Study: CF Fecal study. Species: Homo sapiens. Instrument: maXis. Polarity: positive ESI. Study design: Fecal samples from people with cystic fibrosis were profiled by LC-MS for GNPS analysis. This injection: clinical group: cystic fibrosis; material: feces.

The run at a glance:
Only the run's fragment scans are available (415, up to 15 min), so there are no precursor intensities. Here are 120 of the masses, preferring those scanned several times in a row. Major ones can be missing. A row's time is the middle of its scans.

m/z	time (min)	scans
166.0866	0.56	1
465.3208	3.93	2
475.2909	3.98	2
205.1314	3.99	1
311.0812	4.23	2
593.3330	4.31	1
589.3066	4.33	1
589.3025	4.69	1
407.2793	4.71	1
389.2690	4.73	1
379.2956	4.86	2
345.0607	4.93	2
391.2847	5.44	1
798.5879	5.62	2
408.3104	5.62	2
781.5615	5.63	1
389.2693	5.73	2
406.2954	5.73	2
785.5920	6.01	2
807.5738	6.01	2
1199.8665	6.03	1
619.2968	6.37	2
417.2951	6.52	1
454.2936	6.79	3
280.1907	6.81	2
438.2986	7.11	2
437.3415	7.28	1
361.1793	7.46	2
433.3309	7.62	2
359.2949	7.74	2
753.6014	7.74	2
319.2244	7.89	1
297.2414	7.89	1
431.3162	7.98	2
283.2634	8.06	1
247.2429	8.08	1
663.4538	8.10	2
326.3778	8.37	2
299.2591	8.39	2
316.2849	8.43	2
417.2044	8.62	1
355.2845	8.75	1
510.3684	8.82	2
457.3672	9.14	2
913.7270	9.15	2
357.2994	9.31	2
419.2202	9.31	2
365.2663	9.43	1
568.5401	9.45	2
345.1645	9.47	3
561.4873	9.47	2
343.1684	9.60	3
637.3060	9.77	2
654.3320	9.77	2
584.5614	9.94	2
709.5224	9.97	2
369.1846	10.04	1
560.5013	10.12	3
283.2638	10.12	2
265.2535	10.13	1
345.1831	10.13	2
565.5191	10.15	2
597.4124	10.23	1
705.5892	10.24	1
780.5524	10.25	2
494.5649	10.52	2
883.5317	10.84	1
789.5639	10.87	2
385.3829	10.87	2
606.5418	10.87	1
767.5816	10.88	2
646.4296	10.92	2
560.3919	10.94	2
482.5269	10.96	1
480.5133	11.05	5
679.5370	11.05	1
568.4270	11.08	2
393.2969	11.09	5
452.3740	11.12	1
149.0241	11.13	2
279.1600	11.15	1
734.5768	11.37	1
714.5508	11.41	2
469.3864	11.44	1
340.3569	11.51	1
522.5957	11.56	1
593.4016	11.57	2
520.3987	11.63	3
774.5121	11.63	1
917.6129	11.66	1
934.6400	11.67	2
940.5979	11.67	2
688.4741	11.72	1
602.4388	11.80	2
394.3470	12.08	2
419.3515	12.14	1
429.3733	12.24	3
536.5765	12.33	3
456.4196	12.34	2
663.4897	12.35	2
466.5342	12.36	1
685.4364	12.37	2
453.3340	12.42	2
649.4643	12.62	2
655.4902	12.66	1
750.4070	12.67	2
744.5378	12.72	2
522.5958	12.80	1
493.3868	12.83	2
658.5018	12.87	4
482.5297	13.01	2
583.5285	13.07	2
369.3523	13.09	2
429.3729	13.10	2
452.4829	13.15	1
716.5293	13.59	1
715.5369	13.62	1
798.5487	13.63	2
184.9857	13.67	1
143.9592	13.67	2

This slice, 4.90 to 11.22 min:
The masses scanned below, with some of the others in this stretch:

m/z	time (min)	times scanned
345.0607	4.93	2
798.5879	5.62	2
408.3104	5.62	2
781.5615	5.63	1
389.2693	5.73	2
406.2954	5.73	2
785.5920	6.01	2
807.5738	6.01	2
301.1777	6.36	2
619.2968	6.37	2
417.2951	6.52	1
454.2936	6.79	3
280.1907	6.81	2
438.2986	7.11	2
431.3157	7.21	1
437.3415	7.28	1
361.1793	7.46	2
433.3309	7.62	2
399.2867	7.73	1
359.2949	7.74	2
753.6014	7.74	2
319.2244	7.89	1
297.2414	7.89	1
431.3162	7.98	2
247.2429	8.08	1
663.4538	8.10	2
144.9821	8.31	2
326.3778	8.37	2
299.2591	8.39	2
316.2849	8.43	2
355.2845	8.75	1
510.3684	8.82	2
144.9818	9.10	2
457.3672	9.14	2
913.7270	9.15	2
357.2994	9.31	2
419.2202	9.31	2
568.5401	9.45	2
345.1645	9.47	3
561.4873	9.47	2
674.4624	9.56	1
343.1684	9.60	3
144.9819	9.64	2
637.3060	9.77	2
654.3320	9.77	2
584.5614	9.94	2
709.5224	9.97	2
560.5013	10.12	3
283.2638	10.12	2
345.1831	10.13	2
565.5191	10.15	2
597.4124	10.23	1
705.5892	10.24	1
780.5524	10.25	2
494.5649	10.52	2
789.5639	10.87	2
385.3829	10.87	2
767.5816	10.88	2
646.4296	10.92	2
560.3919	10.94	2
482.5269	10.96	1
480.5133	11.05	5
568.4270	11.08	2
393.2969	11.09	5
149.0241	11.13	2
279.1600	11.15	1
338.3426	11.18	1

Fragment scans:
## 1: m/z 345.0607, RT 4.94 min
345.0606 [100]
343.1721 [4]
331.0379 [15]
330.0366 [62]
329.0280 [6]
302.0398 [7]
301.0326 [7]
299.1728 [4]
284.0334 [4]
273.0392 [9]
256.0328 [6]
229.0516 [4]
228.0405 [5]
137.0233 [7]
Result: Likely formula C17H12O8 ([M+H]+, ion C17H13O8+). This scan alone may not settle the call.
Fragment ions:
137.0233 C7H5O3+
273.0392 C14H9O6+ loss of C3H4O2
329.0280 C16H9O8+ loss of CH4
330.0366 C16H10O8+•
345.0606 C17H13O8+ (precursor)

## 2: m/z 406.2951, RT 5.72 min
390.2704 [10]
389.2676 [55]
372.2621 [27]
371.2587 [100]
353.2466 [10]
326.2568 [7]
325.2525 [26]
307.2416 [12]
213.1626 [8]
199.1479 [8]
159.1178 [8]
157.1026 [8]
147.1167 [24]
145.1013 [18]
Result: Ion formula C24H40NO4+; adduct and structure open. Class: Steroids and steroid derivatives.
Fragment ions:
145.1013 C11H13+
147.1167 C11H15+
199.1479 C15H19+
307.2416 C23H31+
325.2525 C23H33O+
353.2466 C24H33O2+ loss of 2 H2O + NH3
371.2587 C24H35O3+ loss of H2O + NH3
389.2676 C24H37O4+ loss of NH3

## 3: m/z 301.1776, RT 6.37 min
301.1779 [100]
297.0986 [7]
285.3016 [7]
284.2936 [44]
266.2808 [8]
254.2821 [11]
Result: Best ion formula, uncertain: C17H26NaO3+.

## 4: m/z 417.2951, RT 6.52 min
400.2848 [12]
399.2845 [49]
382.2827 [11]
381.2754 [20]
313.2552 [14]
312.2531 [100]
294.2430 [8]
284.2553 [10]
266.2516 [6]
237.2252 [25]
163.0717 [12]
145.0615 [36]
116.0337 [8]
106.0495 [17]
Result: Likely formula C21H40N2O6 ([M+H]+, ion C21H41N2O6+).
Fragment ions:
106.0495 C3H8NO3+
116.0337 C4H6NO3+
145.0615 C5H9N2O3+
163.0717 C5H11N2O4+
294.2430 C18H32NO2+ loss of C3H9NO4
312.2531 C18H34NO3+ loss of C3H7NO3
381.2754 C21H37N2O4+ loss of 2 H2O
382.2827 C21H38N2O4+•
399.2845 C21H39N2O5+ loss of H2O
Ranked candidates for C21H40N2O6 [M+H]+:
CCCCCCCCCCCCCC(O)CC(=O)NCC(=O)NC(CO)C(=O)O (in silico): 20%
CC(C)CCCCCCCCCCC(O)CC(=O)NCC(=O)NC(CO)C(=O)O (in silico): 4%
something else: 76%

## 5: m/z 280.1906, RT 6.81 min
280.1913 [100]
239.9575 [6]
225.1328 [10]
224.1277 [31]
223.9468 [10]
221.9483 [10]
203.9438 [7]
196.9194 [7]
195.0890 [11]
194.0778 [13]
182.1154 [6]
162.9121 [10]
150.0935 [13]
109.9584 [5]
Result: Ion formula C16H26NO3+; adduct and structure open.

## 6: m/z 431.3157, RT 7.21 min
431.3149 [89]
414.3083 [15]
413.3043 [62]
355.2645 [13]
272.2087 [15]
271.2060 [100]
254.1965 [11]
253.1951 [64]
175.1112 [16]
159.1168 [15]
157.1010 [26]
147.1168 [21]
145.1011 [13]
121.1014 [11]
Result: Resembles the [M+H]+ spectrum of diosgenin (CC1CCC2(OC1)OC1CC3C4CC=C5CC(O)CCC5(C)C4CCC3(C)C1C2C, m/z 415.3207); the precursor differs by +O. Likely C27H42O4, observed as [M+H]+. The link is tentative.
Fragment ions:
121.1014 C9H13+
145.1011 C11H13+
147.1168 C11H15+
157.1010 C12H13+
159.1168 C12H15+
175.1112 C12H15O+
253.1951 C19H25+ loss of C8H18O4
271.2060 C19H27O+ loss of C8H16O3
431.3149 C27H43O4+ (precursor)

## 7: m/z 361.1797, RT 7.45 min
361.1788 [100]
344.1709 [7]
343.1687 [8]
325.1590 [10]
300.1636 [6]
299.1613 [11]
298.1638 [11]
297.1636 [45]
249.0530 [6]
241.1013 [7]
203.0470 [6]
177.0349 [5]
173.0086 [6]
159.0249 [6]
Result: Neutral losses: H2O to 343.1687, 2 H2O to 325.1590, CH2O2 + H2O to 297.1636. Tentative formulas, best first: C16H29N2O5S+ 0.22.

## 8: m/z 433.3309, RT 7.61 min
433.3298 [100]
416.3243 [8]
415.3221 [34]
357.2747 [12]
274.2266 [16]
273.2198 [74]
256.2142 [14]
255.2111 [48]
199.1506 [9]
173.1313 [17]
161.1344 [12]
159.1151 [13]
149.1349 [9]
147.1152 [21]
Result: Ion formula C27H45O4+; adduct and structure open. This scan alone may not settle the call.

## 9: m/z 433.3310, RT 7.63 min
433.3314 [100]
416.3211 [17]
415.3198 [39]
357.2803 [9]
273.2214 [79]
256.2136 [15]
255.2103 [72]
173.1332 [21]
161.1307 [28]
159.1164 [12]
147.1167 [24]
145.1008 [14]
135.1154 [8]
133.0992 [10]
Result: Likely formula C27H44O4 ([M+H]+, ion C27H45O4+).
Fragment ions:
145.1008 C11H13+
147.1167 C11H15+
159.1164 C12H15+
173.1332 C13H17+
255.2103 C19H27+ loss of C8H18O4
273.2214 C19H29O+ loss of C8H16O3
357.2803 C24H37O2+ loss of C3H8O2
415.3198 C27H43O3+ loss of H2O
433.3314 C27H45O4+ (precursor)

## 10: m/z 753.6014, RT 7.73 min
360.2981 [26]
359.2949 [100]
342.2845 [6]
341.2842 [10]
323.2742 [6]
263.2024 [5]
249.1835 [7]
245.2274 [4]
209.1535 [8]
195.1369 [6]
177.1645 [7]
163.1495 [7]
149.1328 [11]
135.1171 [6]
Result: Ion formula C48H81O6+; adduct and structure open. Class: Steroids and steroid derivatives.
Fragment ions:
135.1171 C10H15+
149.1328 C11H17+
177.1645 C13H21+
195.1369 C12H19O2+
209.1535 C13H21O2+
245.2274 C18H29+
323.2742 C24H35+
341.2842 C24H37O+
359.2949 C24H39O2+

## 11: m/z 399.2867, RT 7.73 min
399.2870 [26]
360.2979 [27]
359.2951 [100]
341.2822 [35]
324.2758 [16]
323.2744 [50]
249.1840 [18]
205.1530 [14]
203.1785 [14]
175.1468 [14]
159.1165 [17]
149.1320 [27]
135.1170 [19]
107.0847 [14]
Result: Tentative: Lithocholic acid (C24H40O3, [M+Na]+), CC(CCC(=O)O)C1CCC2C3CCC4CC(O)CCC4(C)C3CCC12C, or a close isomer.
Fragment ions:
107.0847 C8H11+
135.1170 C10H15+
149.1320 C11H17+
159.1165 C12H15+
203.1785 C15H23+ loss of C9H17NaO3
249.1840 C16H25O2+ loss of C8H15NaO
323.2744 C24H35+
359.2951 C24H39O2+ loss of HNaO
399.2870 C24H40NaO3+ (precursor)

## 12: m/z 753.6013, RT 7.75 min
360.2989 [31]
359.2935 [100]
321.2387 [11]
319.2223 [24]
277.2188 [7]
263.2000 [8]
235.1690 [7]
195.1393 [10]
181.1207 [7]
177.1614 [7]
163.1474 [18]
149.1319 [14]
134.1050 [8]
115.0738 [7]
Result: Elutes with scan 11, and the two masses fit one molecule, C24H40O3, as [M+Na]+ there and [2M+H]+ here. From this scan alone: Small ions: 163.1474 C12H19+, 149.1319 C11H17+.

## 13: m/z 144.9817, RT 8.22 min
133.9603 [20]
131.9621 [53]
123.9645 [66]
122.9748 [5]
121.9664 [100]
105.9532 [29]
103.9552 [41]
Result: Reads as inorganic or metal-containing ion.

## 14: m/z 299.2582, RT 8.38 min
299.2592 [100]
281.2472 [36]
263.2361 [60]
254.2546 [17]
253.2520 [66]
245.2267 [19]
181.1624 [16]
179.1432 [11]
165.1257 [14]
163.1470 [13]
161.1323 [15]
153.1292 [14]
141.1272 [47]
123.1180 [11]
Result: Likely formula C18H34O3 ([M+H]+, ion C18H35O3+).
Fragment ions:
141.1272 C9H17O+ loss of C9H18O2
161.1323 C12H17+
245.2267 C18H29+ loss of 3 H2O
253.2520 C17H33O+ loss of CH2O2
263.2361 C18H31O+ loss of 2 H2O
281.2472 C18H33O2+ loss of H2O
299.2592 C18H35O3+ (precursor)
Ranked candidates for C18H34O3 [M+H]+:
10-Oxooctadecanoic acid, CCCCCCCCC(=O)CCCCCCCCC(=O)O: 22%
FA 18:1+1O, CCCCCCCCC1OC1CCCCCCCC(=O)O: 5%
something else: 73%

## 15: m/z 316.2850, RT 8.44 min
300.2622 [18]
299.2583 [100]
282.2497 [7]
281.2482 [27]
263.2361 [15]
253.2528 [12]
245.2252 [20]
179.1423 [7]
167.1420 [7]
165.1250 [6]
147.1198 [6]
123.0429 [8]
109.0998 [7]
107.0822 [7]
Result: Appears at about the same time as scan 14, and the two masses fit one molecule, C18H34O3, as [M+H]+ there and [M+NH4]+ here. So this ion is probably C18H38NO3+.
Fragment ions:
167.1420 C11H19O+
245.2252 C18H29+
253.2528 C17H33O+ loss of CH5NO2
263.2361 C18H31O+ loss of 2 H2O + NH3
281.2482 C18H33O2+ loss of H2O + NH3
299.2583 C18H35O3+ loss of NH3

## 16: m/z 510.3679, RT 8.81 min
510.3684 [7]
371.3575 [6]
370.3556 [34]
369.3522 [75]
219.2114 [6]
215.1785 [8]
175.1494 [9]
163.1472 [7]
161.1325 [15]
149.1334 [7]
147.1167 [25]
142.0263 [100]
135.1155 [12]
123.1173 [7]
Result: [M+H]+ of C29H52NO4P; best candidate, uncertain: CC(C)CCCC(C)C1CCC2C3CC=C4CC(OP(=O)(O)OCCN)CCC4(C)C3CCC12C.
Fragment ions:
123.1173 C9H15+
142.0263 C2H9NO4P+
147.1167 C11H15+
149.1334 C11H17+
161.1325 C12H17+
163.1472 C12H19+
215.1785 C16H23+
219.2114 C16H27+
369.3522 C27H45+ loss of C2H8NO4P
510.3684 C29H53NO4P+ (precursor)
Ranked candidates for C29H52NO4P [M+H]+:
CC(C)CCCC(C)C1CCC2C3CC=C4CC(OP(=O)(O)OCCN)CCC4(C)C3CCC12C: 56%
CC(C)CCCC(C)C1CCC2C3CC=C4CC(NCCOP(=O)(O)O)CCC4(C)C3CCC12C (in silico): 4%
something else: 40%

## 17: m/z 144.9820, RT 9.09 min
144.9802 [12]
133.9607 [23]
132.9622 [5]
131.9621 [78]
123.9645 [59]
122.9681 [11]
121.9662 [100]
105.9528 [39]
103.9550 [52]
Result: Reads as inorganic or metal-containing ion.

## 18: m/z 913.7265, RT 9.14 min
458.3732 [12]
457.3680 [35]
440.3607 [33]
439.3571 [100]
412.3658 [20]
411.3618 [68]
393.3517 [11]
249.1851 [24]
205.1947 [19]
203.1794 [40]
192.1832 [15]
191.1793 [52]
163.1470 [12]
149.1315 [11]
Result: Ion formula C60H97O6+; adduct and structure open.
Fragment ions:
149.1315 C11H17+
191.1793 C14H23+
203.1794 C15H23+
205.1947 C15H25+
249.1851 C16H25O2+
393.3517 C29H45+
411.3618 C29H47O+
439.3571 C30H47O2+
457.3680 C30H49O3+

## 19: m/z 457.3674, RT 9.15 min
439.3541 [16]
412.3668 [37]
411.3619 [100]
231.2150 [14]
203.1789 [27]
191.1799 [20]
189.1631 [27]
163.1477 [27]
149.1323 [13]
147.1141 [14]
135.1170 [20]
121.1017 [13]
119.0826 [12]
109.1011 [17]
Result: Likely formula C30H48O3 ([M+H]+, ion C30H49O3+).
Fragment ions:
109.1011 C8H13+
121.1017 C9H13+
135.1170 C10H15+
149.1323 C11H17+
163.1477 C12H19+
189.1631 C14H21+
191.1799 C14H23+
203.1789 C15H23+
411.3619 C29H47O+ loss of CH2O2
Ranked candidates for C30H48O3 [M+H]+:
Oleanolic acid, CC1(C)CCC2(C(=O)O)CCC3(C)C(=CCC4C5(C)CCC(O)C(C)(C)C5CCC43C)C2C1: 14%
Ursolic acid, CC1CCC2(C(=O)O)CCC3(C)C(=CCC4C5(C)CCC(O)C(C)(C)C5CCC43C)C2C1C: 6%
28-oxoallobetulin, CC1(C)CCC23CCC4(C)C(CCC5C6(C)CCC(O)C(C)(C)C6CCC54C)C2C1OC3=O: 4%
something else: 76%

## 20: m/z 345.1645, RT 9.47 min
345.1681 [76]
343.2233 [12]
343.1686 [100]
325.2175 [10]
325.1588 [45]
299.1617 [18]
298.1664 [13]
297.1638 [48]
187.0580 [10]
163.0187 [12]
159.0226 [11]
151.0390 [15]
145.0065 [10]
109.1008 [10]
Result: Neutral losses: HF to 325.1588. Small ions: 109.1008 C8H13+.

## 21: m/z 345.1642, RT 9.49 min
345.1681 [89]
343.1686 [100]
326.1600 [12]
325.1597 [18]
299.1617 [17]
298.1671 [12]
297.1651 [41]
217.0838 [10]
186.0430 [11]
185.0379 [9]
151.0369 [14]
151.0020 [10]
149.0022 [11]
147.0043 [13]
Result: Unknown.

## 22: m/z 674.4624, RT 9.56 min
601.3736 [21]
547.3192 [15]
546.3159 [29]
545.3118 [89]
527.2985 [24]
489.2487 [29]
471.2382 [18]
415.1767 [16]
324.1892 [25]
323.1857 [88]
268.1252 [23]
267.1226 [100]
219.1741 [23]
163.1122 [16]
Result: [M+NH4]+ of C39H60O8, probably CC(C)(C)c1cc(CCC(=O)OCC(CO)(CO)COC(=O)CCc2cc(C(C)(C)C)c(O)c(C(C)(C)C)c2)cc(C(C)(C)C)c1O.
Fragment ions:
163.1122 C11H15O+
219.1741 C15H23O+
267.1226 C14H19O5+
323.1857 C18H27O5+
489.2487 C27H37O8+ loss of C12H27N
545.3118 C31H45O8+ loss of C8H19N
601.3736 C35H53O8+ loss of C4H11N
Ranked candidates for C39H60O8 [M+NH4]+:
CC(C)(C)c1cc(CCC(=O)OCC(CO)(CO)COC(=O)CCc2cc(C(C)(C)C)c(O)c(C(C)(C)C)c2)cc(C(C)(C)C)c1O: 72%
something else: 28%

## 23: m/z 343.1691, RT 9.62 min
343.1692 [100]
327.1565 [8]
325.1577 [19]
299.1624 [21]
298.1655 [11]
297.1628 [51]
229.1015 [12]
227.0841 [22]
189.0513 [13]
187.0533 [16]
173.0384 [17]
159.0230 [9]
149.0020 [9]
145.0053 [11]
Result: Neutral losses: H2O to 325.1577, CH2O2 to 297.1628.

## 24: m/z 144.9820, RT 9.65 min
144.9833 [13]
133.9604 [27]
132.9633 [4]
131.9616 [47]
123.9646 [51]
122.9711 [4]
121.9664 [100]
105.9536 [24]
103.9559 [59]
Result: Reads as inorganic or metal-containing ion.

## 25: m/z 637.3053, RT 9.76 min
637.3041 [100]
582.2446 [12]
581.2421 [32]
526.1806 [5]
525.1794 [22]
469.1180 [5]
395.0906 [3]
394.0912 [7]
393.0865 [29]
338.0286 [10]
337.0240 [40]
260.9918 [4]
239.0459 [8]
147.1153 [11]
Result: Best ion formula, uncertain: C33H51O8P2+.
Fragment ions:
239.0459 C11H12O4P+
260.9918 C5H11O8P2+
337.0240 C11H15O8P2+
393.0865 C15H23O8P2+
469.1180 C21H27O8P2+ loss of C12H24
525.1794 C25H35O8P2+ loss of C8H16
581.2421 C29H43O8P2+ loss of C4H8
637.3041 C33H51O8P2+ (precursor)
Ranked candidates for C33H50O8P2 [M+H]+:
CC(C)(C)c1ccc(OP2(=O)OCC3(CO2)COP(=O)(Oc2ccc(C(C)(C)C)cc2C(C)(C)C)OC3)c(C(C)(C)C)c1: 47%
something else: 53%

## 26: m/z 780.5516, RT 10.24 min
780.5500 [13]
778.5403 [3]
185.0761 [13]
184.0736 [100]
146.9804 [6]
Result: Likely formula C44H78NO8P ([M+H]+, ion C44H79NO8P+).
Fragment ions:
184.0736 C5H15NO4P+
780.5500 C44H79NO8P+ (precursor)

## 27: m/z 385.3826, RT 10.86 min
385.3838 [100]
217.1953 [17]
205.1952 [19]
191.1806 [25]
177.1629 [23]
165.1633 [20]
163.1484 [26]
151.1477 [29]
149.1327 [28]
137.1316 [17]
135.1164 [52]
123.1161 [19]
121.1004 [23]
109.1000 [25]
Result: Ion formula C28H49+; adduct and structure open.
Fragment ions:
121.1004 C9H13+
123.1161 C9H15+
135.1164 C10H15+
137.1316 C10H17+
149.1327 C11H17+
151.1477 C11H19+
163.1484 C12H19+
165.1633 C12H21+
177.1629 C13H21+
205.1952 C15H25+ loss of C13H24
217.1953 C16H25+ loss of C12H24
385.3838 C28H49+ (precursor)

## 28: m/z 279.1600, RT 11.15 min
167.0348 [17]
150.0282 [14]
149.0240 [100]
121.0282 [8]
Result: Likely formula C16H22O4 ([M+H]+, ion C16H23O4+).
Fragment ions:
121.0282 C7H5O2+ loss of C9H18O2
149.0240 C8H5O3+ loss of C8H18O
167.0348 C8H7O4+ loss of C8H16
Ranked candidates for C16H22O4 [M+H]+:
Diisobutyl phthalate, CC(C)COC(=O)c1ccccc1C(=O)OCC(C)C: 32%
di-sec-butyl phthalate, CCC(C)OC(=O)c1ccccc1C(=O)OC(C)CC: 8%
MEHP, CCCCC(CC)COC(=O)c1ccccc1C(=O)O: 4%
Octyl hydrogen phthalate, CCCCCCCCOC(=O)c1ccccc1C(=O)O: 4%
Butyl isobutyl phthalate, CCCCOC(=O)c1ccccc1C(=O)OCC(C)C: 4%
something else: 48%

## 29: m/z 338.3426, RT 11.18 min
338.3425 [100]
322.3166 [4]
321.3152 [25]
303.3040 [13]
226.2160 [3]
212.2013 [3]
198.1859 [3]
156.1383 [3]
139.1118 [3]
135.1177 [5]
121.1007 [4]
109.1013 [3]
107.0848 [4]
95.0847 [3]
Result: Ion formula C22H44NO+; adduct and structure open.
Fragment ions:
95.0847 C7H11+
107.0848 C8H11+
109.1013 C8H13+
121.1007 C9H13+
135.1177 C10H15+
139.1118 C9H15O+ loss of C13H29N
156.1383 C9H18NO+ loss of C13H26
198.1859 C12H24NO+ loss of C10H20
212.2013 C13H26NO+ loss of C9H18
226.2160 C14H28NO+ loss of C8H16
303.3040 C22H39+ loss of H2O + NH3
321.3152 C22H41O+ loss of NH3
338.3425 C22H44NO+ (precursor)

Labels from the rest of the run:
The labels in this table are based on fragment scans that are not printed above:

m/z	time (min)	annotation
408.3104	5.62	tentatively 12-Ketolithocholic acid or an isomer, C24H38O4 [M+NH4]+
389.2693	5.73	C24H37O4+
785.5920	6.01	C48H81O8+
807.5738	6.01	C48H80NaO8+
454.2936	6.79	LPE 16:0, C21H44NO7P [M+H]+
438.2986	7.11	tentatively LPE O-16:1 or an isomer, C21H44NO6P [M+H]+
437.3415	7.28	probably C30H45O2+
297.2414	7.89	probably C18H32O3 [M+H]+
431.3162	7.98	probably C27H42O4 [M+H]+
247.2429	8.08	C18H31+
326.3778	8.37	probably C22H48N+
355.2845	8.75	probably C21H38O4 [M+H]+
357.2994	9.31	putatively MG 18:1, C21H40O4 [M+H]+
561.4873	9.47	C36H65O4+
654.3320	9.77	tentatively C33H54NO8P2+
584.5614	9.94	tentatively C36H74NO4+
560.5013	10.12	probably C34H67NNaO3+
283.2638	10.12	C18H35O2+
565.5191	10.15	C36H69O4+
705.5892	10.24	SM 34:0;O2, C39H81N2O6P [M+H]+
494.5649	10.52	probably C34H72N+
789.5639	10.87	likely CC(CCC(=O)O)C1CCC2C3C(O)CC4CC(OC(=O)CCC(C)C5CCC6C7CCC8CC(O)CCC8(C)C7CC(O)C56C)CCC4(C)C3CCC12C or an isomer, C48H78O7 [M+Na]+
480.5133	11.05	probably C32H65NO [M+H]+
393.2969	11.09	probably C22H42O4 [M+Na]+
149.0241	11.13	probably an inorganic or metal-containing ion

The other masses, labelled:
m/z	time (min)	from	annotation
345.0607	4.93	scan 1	probably C17H12O8 [M+H]+
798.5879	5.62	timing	probably [2M+NH4]+ of the molecule that gives 408.3104 (tentatively 12-Ketolithocholic acid or an isomer)
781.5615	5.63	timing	probably [2M+H]+ of the molecule that gives 408.3104 (tentatively 12-Ketolithocholic acid or an isomer)
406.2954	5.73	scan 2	C24H40NO4+
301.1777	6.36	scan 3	tentatively C17H26NaO3+
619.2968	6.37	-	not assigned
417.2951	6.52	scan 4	probably C21H40N2O6 [M+H]+
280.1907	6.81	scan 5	probably C16H26NO3+
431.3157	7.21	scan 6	probably C27H42O4 [M+H]+
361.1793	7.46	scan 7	not assigned
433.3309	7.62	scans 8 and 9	probably C27H44O4 [M+H]+
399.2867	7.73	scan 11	tentatively Lithocholic acid or an isomer, C24H40O3 [M+Na]+
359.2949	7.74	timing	probably [M+H-H2O]+ of the molecule that gives 399.2867 (tentatively Lithocholic acid or an isomer)
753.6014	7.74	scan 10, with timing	probably [2M+H]+ of the molecule that gives 399.2867 (tentatively Lithocholic acid or an isomer)
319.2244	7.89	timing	probably [M+Na]+ of the molecule that gives 297.2414 (C18H32O3)
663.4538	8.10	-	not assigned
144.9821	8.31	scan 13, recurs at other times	probably an inorganic or metal-containing ion (perhaps background, or a peak's tail)
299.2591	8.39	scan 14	probably C18H34O3 [M+H]+
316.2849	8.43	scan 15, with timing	probably [M+NH4]+ of the molecule that gives 299.2591 (C18H34O3)
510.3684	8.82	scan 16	tentatively CC(C)CCCC(C)C1CCC2C3CC=C4CC(OP(=O)(O)OCCN)CCC4(C)C3CCC12C, C29H52NO4P [M+H]+
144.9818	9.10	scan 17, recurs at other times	probably an inorganic or metal-containing ion (perhaps background, or a peak's tail)
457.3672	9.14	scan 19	probably C30H48O3 [M+H]+
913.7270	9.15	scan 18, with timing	probably [2M+H]+ of the molecule that gives 457.3672 (C30H48O3)
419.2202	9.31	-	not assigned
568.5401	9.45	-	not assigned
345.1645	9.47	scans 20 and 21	not assigned
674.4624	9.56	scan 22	likely CC(C)(C)c1cc(CCC(=O)OCC(CO)(CO)COC(=O)CCc2cc(C(C)(C)C)c(O)c(C(C)(C)C)c2)cc(C(C)(C)C)c1O, C39H60O8 [M+NH4]+, usually a lab contaminant
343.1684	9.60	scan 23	not assigned
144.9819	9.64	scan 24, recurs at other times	probably an inorganic or metal-containing ion (perhaps background, or a peak's tail)
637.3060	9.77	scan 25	tentatively C33H51O8P2+
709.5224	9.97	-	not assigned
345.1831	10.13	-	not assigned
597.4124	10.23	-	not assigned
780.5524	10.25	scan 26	probably C44H78NO8P [M+H]+
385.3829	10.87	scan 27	C28H49+
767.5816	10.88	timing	probably [M+H]+ of the molecule that gives 789.5639 (C48H78O7)
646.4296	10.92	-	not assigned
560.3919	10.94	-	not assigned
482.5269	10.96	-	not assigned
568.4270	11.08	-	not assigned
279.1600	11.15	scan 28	probably C16H22O4 [M+H]+
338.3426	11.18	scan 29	C22H44NO+

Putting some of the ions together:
- At 5.62 min, 3 masses probably come from one molecule, tentatively 12-Ketolithocholic acid or an isomer (C24H38O4): 408.3104 [M+NH4]+, 781.5615 [2M+H]+ and 798.5879 [2M+NH4]+.
- At 7.73 min, 3 masses probably come from one molecule, tentatively Lithocholic acid or an isomer (C24H40O3): 399.2867 [M+Na]+, 359.2949 [M+H-H2O]+ and 753.6014 [2M+H]+.
- At 7.89 min, 2 masses probably come from one molecule, C18H32O3: 297.2414 [M+H]+ and 319.2244 [M+Na]+.
- At 8.39 min, 2 masses probably come from one molecule, C18H34O3: 299.2591 [M+H]+ and 316.2849 [M+NH4]+.
- At 9.14 min, 2 masses probably come from one molecule, C30H48O3: 457.3672 [M+H]+ and 913.7270 [2M+H]+.
- At 10.87 min, 2 masses probably come from one molecule, likely CC(CCC(=O)O)C1CCC2C3C(O)CC4CC(OC(=O)CCC(C)C5CCC6C7CCC8CC(O)CCC8(C)C7CC(O)C56C)CCC4(C)C3CCC12C or an isomer (C48H78O7): 789.5639 [M+Na]+ and 767.5816 [M+H]+.